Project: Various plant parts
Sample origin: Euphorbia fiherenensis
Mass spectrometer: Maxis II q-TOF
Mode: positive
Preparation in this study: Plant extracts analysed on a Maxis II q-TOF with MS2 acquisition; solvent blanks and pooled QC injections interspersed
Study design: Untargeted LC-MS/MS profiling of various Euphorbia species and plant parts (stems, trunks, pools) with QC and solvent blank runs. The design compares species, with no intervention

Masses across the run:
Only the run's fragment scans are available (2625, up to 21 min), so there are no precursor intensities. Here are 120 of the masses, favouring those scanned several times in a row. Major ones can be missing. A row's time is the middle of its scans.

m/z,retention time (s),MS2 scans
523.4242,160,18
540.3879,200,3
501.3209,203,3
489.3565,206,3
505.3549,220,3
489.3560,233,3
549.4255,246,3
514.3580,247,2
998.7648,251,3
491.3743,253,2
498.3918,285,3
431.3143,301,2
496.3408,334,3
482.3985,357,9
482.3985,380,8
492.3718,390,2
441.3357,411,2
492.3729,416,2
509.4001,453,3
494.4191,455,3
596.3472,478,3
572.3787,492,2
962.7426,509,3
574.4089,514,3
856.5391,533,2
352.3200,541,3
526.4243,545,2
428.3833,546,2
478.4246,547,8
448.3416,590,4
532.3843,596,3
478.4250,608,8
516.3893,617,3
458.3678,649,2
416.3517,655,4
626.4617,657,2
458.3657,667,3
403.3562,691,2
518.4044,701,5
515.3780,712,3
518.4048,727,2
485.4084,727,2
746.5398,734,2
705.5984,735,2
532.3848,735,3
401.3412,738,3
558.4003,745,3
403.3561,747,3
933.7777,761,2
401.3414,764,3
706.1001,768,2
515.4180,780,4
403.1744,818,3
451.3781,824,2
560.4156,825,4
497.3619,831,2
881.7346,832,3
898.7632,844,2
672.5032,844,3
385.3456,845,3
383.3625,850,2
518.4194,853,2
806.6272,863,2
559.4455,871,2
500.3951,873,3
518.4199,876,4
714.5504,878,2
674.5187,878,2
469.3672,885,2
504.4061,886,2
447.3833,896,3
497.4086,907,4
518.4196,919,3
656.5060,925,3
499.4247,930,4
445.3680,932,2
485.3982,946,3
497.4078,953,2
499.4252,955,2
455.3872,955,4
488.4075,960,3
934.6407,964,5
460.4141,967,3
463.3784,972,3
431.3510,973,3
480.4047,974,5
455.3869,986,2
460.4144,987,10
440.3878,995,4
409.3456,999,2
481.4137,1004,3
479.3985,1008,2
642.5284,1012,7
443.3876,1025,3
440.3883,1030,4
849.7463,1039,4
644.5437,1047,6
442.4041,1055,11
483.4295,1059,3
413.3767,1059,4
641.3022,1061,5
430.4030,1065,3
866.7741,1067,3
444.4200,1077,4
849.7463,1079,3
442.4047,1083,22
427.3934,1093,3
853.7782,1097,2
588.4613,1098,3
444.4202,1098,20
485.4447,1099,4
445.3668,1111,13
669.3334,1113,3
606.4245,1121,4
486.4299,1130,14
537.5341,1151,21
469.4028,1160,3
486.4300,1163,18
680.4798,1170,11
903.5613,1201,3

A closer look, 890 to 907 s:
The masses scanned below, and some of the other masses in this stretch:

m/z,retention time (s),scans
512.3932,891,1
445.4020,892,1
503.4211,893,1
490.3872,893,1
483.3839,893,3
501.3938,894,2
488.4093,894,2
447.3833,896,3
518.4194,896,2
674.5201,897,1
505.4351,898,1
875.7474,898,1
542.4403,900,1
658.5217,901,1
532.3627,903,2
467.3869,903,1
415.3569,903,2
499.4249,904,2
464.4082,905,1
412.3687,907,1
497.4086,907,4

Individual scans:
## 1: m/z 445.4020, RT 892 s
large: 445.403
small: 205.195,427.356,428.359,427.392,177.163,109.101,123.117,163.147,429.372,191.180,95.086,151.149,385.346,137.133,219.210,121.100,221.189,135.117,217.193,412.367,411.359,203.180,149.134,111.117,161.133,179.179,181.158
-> Composition C30H53O2+; not identified further.
Peak assignments:
- 95.086: C7H11+
- 109.101: C8H13+
- 111.117: C8H15+
- 137.133: C10H17+
- 151.149: C11H19+
- 179.179: C13H23+
- 181.158: C12H21O+
- 205.195: C15H25+
- 217.193: C16H25+
- 219.210: C16H27+
- 221.189: C15H25O+
- 385.346: C27H45O+ loss of C3H8O
- 411.359: C29H47O+
- 427.392: C30H51O+ loss of H2O
- 429.372: C29H49O2+ loss of CH4
- 445.403: C30H53O2+ precursor

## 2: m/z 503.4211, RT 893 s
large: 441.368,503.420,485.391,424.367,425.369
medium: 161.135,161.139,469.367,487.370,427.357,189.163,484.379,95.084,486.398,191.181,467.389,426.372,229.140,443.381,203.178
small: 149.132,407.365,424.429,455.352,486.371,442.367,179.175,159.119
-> Ion formula probably C31H55N2O3+. A better scan would help confirm this.
Peak assignments:
- 95.084: C7H11+
- 425.369: C25H49N2O3+ loss of C6H6
- 427.357: C29H47O2+ loss of C2H8N2O
- 441.368: C30H49O2+ loss of CH6N2O
- 442.367: C29H48NO2+ loss of C2H7NO
- 486.398: C31H52NO3+ loss of NH3
- 503.420: C31H55N2O3+ precursor

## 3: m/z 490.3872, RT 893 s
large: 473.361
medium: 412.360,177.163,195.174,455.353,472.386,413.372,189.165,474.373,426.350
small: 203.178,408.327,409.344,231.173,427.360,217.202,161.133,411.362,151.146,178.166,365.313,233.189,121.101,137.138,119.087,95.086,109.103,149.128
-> Ion formula probably C30H52NO4+.
Peak assignments:
- 95.086: C7H11+
- 109.103: C8H13+
- 119.087: C9H11+
- 151.146: C11H19+
- 195.174: C13H23O+
- 231.173: C16H23O+
- 233.189: C16H25O+
- 408.327: C28H42NO+
- 409.344: C29H45O+
- 411.362: C29H47O+ loss of CH5NO3
- 412.360: C28H46NO+ loss of C2H6O3
- 413.372: C29H49O+ loss of CH3NO3
- 427.360: C29H47O2+ loss of CH5NO2
- 455.353: C30H47O3+ loss of H2O + NH3
- 473.361: C30H49O4+ loss of NH3

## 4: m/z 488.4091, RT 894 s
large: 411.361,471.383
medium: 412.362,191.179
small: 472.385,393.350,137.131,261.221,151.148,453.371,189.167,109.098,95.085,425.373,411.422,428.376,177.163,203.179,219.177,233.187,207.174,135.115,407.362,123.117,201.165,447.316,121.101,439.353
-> Ion C31H54NO3+, likely [M+NH4]+ of C31H50O3; structure open.
Peak assignments:
- 95.085: C7H11+
- 137.131: C10H17+
- 151.148: C11H19+
- 261.221: C18H29O+
- 393.350: C29H45+
- 411.361: C29H47O+ loss of C2H7NO2
- 453.371: C31H49O2+ loss of H2O + NH3
- 471.383: C31H51O3+ loss of NH3

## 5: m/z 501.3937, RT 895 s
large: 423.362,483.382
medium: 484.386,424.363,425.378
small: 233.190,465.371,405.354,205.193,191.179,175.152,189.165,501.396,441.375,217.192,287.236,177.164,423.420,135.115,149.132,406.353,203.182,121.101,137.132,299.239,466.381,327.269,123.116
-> Composition C32H53O4+; not identified further. Likely class: Prenol lipids.
Peak assignments:
- 137.132: C10H17+
- 205.193: C15H25+
- 233.190: C16H25O+
- 287.236: C20H31O+
- 299.239: C21H31O+
- 327.269: C23H35O+
- 405.354: C30H45+
- 423.362: C30H47O+ loss of C2H6O3
- 425.378: C30H49O+ loss of C2H4O3
- 441.375: C30H49O2+ loss of C2H4O2
- 465.371: C32H49O2+ loss of 2 H2O
- 483.382: C32H51O3+ loss of H2O
- 501.396: C32H53O4+ precursor

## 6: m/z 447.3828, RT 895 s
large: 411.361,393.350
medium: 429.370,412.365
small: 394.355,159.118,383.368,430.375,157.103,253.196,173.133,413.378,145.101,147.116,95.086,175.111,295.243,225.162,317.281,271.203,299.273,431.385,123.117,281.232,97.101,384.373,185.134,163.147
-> Level 3: related to the [M+H]+ ion of cholestan-6-oxo-3,5-diol (LMST01010126), CC(C)CCCC(C)C1CCC2C3CC(=O)C4(O)CC(O)CCC4(C)C3CCC12C, with +C2H4 (+28.0313 Da). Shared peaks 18, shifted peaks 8. Formula C29H50O3, [M+H]+. The formula is firmer than the structure.
Peak assignments:
- 95.086: C7H11+
- 97.101: C7H13+
- 145.101: C11H13+
- 147.116: C11H15+
- 157.103: C12H13+
- 159.118: C12H15+
- 173.133: C13H17+
- 175.111: C12H15O+
- 185.134: C14H17+
- 383.368: C28H47+ loss of CH2O2 + H2O
- 393.350: C29H45+ loss of 3 H2O
- 411.361: C29H47O+ loss of 2 H2O
- 429.370: C29H49O2+ loss of H2O

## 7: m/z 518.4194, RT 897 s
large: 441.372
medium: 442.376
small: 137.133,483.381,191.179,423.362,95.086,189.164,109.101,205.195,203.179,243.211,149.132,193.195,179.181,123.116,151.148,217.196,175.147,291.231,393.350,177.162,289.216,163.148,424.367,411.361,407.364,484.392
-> Ion C32H56NO4+, likely [M+NH4]+ of C32H52O4; structure open.
Peak assignments:
- 95.086: C7H11+
- 109.101: C8H13+
- 137.133: C10H17+
- 205.195: C15H25+
- 423.362: C30H47O+
- 441.372: C30H49O2+ loss of C2H7NO2
- 483.381: C32H51O3+ loss of H2O + NH3

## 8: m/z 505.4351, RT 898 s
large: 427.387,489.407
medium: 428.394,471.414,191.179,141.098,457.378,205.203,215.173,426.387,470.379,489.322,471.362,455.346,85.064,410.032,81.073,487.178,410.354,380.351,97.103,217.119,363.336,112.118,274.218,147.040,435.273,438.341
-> Composition C31H57N2O3+; not identified further. Another ion of the same compound would help confirm this.
Peak assignments:
- 85.064: C5H9O+
- 97.103: C7H13+
- 215.173: C11H23N2O2+
- 217.119: C14H17O2+
- 274.218: C18H28NO+
- 363.336: C23H43N2O+
- 380.351: C24H46NO2+
- 427.387: C25H51N2O3+ loss of C6H6
- 457.378: C29H49N2O2+
- 489.407: C30H53N2O3+ loss of CH4

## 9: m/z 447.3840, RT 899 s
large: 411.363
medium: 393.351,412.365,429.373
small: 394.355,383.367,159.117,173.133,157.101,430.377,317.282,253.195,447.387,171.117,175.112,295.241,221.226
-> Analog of cholestan-6-oxo-3,5-diol (LMST01010126) (CC(C)CCCC(C)C1CCC2C3CC(=O)C4(O)CC(O)CCC4(C)C3CCC12C); mass difference +28.0313, +C2H4. 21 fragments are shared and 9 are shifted. Likely C29H50O3, observed as [M+H]+. The link is tentative.
Peak assignments:
- 157.101: C12H13+
- 159.117: C12H15+
- 171.117: C13H15+
- 173.133: C13H17+
- 175.112: C12H15O+
- 221.226: C16H29+
- 383.367: C28H47+ loss of CH2O2 + H2O
- 393.351: C29H45+ loss of 3 H2O
- 411.363: C29H47O+ loss of 2 H2O
- 429.373: C29H49O2+ loss of H2O
- 447.387: C29H51O3+ precursor

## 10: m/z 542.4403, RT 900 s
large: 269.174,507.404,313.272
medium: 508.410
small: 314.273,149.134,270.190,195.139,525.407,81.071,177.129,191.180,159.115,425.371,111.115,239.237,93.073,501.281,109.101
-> Ion formula probably C31H60NO6+.
Peak assignments:
- 81.071: C6H9+
- 195.139: C12H19O2+
- 269.174: C15H25O4+
- 313.272: C19H37O3+
- 507.404: C31H55O5+ loss of H2O + NH3

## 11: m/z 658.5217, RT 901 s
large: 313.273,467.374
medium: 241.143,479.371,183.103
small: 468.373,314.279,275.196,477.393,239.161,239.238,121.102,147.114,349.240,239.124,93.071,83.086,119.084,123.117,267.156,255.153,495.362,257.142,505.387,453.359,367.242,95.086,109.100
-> Ion C37H72NO8+, likely [M+NH4]+ of C37H68O8; structure open.
Peak assignments:
- 83.086: C6H11+
- 93.071: C7H9+
- 95.086: C7H11+
- 109.100: C8H13+
- 119.084: C9H11+
- 183.103: C10H15O3+
- 239.161: C14H23O3+
- 239.238: C16H31O+
- 241.143: C13H21O4+
- 267.156: C15H23O4+
- 313.273: C19H37O3+
- 453.359: C27H49O5+
- 467.374: C28H51O5+
- 468.373: C27H50NO5+

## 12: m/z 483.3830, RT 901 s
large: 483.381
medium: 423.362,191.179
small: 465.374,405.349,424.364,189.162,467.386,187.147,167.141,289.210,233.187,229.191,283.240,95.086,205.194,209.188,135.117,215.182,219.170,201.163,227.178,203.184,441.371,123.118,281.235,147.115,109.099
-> Ion C32H51O3+, likely [M+H]+ of C32H50O3; structure open.
Peak assignments:
- 95.086: C7H11+
- 147.115: C11H15+
- 167.141: C11H19O+
- 187.147: C14H19+
- 201.163: C15H21+
- 205.194: C15H25+
- 209.188: C14H25O+
- 227.178: C17H23+
- 233.187: C16H25O+
- 283.240: C21H31+
- 405.349: C30H45+ loss of C2H6O3
- 423.362: C30H47O+ loss of C2H4O2
- 441.371: C30H49O2+ loss of C2H2O
- 465.374: C32H49O2+ loss of H2O
- 483.381: C32H51O3+ precursor

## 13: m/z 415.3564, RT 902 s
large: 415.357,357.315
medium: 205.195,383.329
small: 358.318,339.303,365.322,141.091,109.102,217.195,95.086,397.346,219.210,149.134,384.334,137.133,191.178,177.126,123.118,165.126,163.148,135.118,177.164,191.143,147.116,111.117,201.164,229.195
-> Composition C28H47O2+; not identified further.
Peak assignments:
- 95.086: C7H11+
- 109.102: C8H13+
- 137.133: C10H17+
- 141.091: C8H13O2+
- 165.126: C11H17O+
- 177.126: C12H17O+
- 205.195: C15H25+
- 217.195: C16H25+
- 219.210: C16H27+
- 339.303: C25H39+ loss of C3H8O2
- 357.315: C25H41O+ loss of C3H6O
- 365.322: C27H41+
- 383.329: C27H43O+ loss of CH4O
- 397.346: C28H45O+ loss of H2O
- 415.357: C28H47O2+ precursor

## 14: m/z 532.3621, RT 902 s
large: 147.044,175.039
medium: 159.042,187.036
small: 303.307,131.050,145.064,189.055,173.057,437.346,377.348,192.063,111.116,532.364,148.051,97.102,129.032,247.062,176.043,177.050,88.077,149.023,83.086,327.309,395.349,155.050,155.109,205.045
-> Fragments with one fitting formula: 111.116 C8H15+, 97.102 C7H13+.

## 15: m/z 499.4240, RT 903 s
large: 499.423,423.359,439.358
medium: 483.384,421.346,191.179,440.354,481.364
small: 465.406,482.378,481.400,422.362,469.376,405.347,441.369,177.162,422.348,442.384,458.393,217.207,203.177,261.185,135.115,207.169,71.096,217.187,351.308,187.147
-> Composition C32H55N2O2+; not identified further. Another ion of the same compound would help confirm this.
Peak assignments:
- 187.147: C14H19+
- 261.185: C17H25O2+
- 351.308: C26H39+
- 421.346: C30H45O+
- 423.359: C30H47O+ loss of C2H8N2O
- 439.358: C30H47O2+ loss of C2H8N2
- 440.354: C29H46NO2+ loss of C3H9N
- 441.369: C30H49O2+ loss of C2H6N2
- 458.393: C30H52NO2+ loss of C2H3N
- 469.376: C30H49N2O2+ loss of C2H6
- 499.423: C32H55N2O2+ precursor

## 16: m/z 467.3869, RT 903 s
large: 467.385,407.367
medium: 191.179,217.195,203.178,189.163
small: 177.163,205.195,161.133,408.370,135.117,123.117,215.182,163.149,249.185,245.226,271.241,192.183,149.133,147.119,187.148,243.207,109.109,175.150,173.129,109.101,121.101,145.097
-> Composition C32H51O2+; not identified further.
Peak assignments:
- 109.101: C8H13+
- 175.150: C13H19+
- 187.148: C14H19+
- 205.195: C15H25+
- 217.195: C16H25+
- 245.226: C18H29+
- 249.185: C16H25O2+
- 271.241: C20H31+
- 407.367: C30H47+ loss of C2H4O2
- 467.385: C32H51O2+ precursor

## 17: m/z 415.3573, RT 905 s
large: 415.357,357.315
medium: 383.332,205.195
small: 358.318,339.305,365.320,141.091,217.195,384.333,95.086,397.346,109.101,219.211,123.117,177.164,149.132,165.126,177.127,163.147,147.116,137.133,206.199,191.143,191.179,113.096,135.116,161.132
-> Composition C28H47O2+; not identified further.
Peak assignments:
- 95.086: C7H11+
- 109.101: C8H13+
- 137.133: C10H17+
- 141.091: C8H13O2+
- 147.116: C11H15+
- 165.126: C11H17O+
- 177.127: C12H17O+
- 205.195: C15H25+
- 217.195: C16H25+
- 219.211: C16H27+
- 339.305: C25H39+ loss of C3H8O2
- 357.315: C25H41O+ loss of C3H6O
- 365.320: C27H41+
- 383.332: C27H43O+ loss of CH4O
- 397.346: C28H45O+ loss of H2O
- 415.357: C28H47O2+ precursor

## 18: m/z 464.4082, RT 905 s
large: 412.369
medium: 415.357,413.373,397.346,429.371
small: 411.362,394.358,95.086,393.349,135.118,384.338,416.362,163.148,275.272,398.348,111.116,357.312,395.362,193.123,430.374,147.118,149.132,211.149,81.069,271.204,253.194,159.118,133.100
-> Ion C29H54NO3+, likely [M+NH4]+ of C29H50O3; structure open. Likely class: Steroids and steroid derivatives.
Peak assignments:
- 95.086: C7H11+
- 393.349: C29H45+
- 397.346: C28H45O+
- 411.362: C29H47O+ loss of 2 H2O + NH3
- 415.357: C28H47O2+
- 429.371: C29H49O2+ loss of H2O + NH3

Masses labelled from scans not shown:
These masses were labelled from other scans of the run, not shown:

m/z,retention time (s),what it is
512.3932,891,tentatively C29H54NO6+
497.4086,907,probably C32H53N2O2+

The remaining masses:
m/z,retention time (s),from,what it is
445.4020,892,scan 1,C30H53O2+
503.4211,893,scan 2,tentatively C31H55N2O3+
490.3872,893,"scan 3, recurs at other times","tentatively C30H52NO4+ (perhaps background, or a peak's tail)"
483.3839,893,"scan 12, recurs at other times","probably C32H50O3 [M+H]+ (perhaps background, or a peak's tail)"
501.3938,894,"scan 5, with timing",probably [M+H]+ of the molecule that gives 518.4194 (C32H52O4)
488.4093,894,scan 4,probably C31H50O3 [M+NH4]+
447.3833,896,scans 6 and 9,probably C29H50O3 [M+H]+
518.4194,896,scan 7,probably C32H52O4 [M+NH4]+
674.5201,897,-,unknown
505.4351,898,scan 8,probably C31H57N2O3+
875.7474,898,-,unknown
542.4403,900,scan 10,tentatively C31H60NO6+
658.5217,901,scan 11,probably C37H68O8 [M+NH4]+
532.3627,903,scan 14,unknown
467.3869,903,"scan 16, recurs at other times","C32H51O2+ (perhaps background, or a peak's tail)"
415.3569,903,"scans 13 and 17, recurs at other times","C28H47O2+ (perhaps background, or a peak's tail)"
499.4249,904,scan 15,probably C32H55N2O2+
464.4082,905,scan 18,probably C29H50O3 [M+NH4]+
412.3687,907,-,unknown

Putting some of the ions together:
- At 896 s, 2 masses probably come from one molecule, C32H52O4: 518.4194 [M+NH4]+ and 501.3938 [M+H]+.